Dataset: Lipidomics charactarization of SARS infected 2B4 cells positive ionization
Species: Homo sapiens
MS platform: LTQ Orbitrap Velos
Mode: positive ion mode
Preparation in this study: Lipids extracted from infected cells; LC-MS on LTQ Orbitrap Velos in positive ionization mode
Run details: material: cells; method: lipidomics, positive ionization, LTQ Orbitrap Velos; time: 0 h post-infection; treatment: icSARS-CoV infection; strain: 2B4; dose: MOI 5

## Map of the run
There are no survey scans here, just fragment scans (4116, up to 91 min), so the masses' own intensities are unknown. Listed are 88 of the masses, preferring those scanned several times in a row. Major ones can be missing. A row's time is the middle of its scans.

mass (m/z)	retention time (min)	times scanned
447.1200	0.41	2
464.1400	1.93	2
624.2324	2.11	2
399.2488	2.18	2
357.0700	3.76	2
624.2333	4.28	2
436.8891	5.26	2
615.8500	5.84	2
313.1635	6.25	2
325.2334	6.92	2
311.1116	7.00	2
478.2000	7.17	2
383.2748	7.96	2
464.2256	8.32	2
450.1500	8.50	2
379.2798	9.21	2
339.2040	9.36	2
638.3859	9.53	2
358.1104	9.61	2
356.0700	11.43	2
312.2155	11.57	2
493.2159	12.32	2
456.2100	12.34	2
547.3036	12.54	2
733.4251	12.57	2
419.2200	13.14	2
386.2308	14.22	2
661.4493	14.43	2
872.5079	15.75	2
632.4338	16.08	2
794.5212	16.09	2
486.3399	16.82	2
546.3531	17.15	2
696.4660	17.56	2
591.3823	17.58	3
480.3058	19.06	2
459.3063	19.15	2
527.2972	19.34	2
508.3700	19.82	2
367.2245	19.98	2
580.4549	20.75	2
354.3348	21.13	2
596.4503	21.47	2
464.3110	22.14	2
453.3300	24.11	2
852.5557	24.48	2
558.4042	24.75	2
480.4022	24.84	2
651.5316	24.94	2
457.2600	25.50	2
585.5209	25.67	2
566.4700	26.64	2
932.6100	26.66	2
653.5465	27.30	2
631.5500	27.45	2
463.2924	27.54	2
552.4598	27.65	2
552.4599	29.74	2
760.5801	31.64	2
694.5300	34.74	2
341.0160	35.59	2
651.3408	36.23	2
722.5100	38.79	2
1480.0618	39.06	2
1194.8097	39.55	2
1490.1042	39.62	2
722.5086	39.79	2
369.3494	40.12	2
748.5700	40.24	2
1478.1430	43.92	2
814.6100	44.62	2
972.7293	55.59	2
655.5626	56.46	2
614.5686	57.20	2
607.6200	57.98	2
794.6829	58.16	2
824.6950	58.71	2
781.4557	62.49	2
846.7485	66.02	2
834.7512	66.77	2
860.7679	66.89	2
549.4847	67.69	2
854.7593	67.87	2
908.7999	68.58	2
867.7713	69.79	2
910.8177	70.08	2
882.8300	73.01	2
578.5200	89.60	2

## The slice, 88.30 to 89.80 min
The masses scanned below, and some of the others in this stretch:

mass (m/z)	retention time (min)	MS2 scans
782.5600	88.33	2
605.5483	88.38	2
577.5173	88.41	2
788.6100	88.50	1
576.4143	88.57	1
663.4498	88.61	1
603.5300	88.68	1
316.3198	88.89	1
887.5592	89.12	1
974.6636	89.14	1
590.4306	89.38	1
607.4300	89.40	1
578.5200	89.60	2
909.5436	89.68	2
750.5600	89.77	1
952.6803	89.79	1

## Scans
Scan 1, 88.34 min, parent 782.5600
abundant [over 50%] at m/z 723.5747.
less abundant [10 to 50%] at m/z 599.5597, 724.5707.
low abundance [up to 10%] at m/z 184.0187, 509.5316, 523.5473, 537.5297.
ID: Composition C42H82NNaO8P+; not identified further. A better scan would help confirm this.

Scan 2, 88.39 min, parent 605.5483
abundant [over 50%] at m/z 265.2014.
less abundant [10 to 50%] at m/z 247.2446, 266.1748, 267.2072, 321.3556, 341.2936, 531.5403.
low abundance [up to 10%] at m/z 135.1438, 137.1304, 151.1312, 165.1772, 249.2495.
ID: Tentative composition C39H73O4+. Much of the strong signal is not assigned to this ion.

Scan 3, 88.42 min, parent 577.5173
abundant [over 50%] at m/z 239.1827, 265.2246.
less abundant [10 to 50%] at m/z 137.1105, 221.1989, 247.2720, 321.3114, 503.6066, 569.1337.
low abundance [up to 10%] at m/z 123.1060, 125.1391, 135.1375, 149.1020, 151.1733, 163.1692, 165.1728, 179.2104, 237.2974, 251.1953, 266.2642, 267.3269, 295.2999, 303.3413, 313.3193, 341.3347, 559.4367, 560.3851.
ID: Composition C37H69O4+; not identified further. A better scan would help confirm this. Much of the strong signal is not assigned to this ion.

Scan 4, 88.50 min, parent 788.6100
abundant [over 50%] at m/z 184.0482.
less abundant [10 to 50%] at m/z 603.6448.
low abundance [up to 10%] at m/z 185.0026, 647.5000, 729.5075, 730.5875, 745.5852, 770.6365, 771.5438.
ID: Tentative composition C44H87NO8P+. A better scan would help confirm this. Estimated probability 0.52.
Peak formulas, by exact mass:
- 647.5000 C36H72O7P+

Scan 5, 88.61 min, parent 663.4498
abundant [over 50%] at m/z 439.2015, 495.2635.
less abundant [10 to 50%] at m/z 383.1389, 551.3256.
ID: [M+H]+ of C42H63O4P; probably Tris(2,4-di-tert-butylphenyl)phosphate, CC(C)(C)c1ccc(OP(=O)(Oc2ccc(C(C)(C)C)cc2C(C)(C)C)Oc2ccc(C(C)(C)C)cc2C(C)(C)C)c(C(C)(C)C)c1 or a near isomer. Estimated probability 0.83. Class: Organic phosphoric acids and derivatives.
Peak formulas, by exact mass:
- 551.3256 C34H48O4P+
- 495.2635 C30H40O4P+
- 439.2015 C26H32O4P+
- 383.1389 C22H24O4P+
Possible structures for C42H63O4P [M+H]+ (probability):
- 0.43 Tris(2,4-di-tert-butylphenyl)phosphate, CC(C)(C)c1ccc(OP(=O)(Oc2ccc(C(C)(C)C)cc2C(C)(C)C)Oc2ccc(C(C)(C)C)cc2C(C)(C)C)c(C(C)(C)C)c1
- 0.03 tris(3,5-ditert-butylphenyl) phosphate, CC(C)(C)c1cc(OP(=O)(Oc2cc(C(C)(C)C)cc(C(C)(C)C)c2)Oc2cc(C(C)(C)C)cc(C(C)(C)C)c2)cc(C(C)(C)C)c1
- 0.54 not listed

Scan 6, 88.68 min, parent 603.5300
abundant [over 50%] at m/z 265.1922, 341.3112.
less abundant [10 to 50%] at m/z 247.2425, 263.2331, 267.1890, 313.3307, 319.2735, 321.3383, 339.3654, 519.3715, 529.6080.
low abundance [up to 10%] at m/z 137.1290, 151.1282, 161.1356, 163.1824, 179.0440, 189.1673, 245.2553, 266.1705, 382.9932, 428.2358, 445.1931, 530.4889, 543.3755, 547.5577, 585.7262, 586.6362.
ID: Tentative composition C39H71O4+. A better scan would help confirm this. Much of the strong signal is not assigned to this ion.

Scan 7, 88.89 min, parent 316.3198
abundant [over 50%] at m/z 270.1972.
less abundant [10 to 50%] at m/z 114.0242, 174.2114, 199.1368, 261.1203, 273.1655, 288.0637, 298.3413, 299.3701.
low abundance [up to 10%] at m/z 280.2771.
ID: Tentative composition C19H42NO2+.

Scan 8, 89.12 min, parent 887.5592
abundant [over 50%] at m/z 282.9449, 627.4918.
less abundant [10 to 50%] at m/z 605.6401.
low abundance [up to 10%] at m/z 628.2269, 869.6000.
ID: A weak lead: PI 36:1, C45H85O13P, [M+Na]+. A better scan would help confirm this. Estimated probability 0.69.
Peak formulas, by exact mass:
- 282.9449 C4H5NaO11P+

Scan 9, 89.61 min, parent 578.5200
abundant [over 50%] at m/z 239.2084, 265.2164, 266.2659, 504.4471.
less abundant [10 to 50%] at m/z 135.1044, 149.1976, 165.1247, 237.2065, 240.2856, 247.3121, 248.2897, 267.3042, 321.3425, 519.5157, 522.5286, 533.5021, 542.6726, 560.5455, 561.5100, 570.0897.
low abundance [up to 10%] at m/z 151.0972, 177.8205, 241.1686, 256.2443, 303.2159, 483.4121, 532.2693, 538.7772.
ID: Tentative composition C37H69O4+. What was isolated is the M+1 isotope of that ion.

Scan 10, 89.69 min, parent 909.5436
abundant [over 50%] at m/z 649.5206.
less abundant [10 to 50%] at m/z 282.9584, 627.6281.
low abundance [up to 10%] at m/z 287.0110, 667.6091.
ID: C49H82O13P+; most likely C49H81O13P as [M+H]+. No structure assigned. Estimated probability 0.80. Class: Glycerophospholipids.
Peak formulas, by exact mass:
- 649.5206 C36H73O9+

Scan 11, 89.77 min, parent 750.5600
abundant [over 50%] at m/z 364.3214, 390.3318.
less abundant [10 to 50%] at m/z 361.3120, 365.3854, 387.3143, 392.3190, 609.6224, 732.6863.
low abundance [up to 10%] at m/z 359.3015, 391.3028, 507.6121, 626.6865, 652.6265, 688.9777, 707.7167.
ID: Tentative composition C40H81NO9P+.

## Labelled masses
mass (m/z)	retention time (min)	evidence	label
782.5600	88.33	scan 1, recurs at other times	probably C42H82NNaO8P+ (perhaps background, or a peak's tail)
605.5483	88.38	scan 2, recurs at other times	tentatively C39H73O4+ (the spectrum may be mixed) (perhaps background, or a peak's tail)
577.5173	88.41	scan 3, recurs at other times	probably C37H69O4+ (the spectrum may be mixed) (perhaps background, or a peak's tail)
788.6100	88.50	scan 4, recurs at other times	tentatively C44H87NO8P+ (perhaps background, or a peak's tail)
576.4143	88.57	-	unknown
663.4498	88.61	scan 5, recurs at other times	likely Tris(2,4-di-tert-butylphenyl)phosphate or an isomer, C42H63O4P [M+H]+, usually a lab contaminant (perhaps background, or a peak's tail)
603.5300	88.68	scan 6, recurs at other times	tentatively C39H71O4+ (the spectrum may be mixed) (perhaps background, or a peak's tail)
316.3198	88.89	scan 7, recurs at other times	tentatively C19H42NO2+ (perhaps background, or a peak's tail)
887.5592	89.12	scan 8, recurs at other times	tentatively PI 36:1, C45H85O13P [M+Na]+ (perhaps background, or a peak's tail)
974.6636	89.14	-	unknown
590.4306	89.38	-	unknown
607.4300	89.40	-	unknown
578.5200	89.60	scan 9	perhaps an isotope peak of C37H69O4+
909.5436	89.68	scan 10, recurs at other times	probably C49H81O13P [M+H]+ (perhaps background, or a peak's tail)
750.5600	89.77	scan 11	tentatively C40H81NO9P+
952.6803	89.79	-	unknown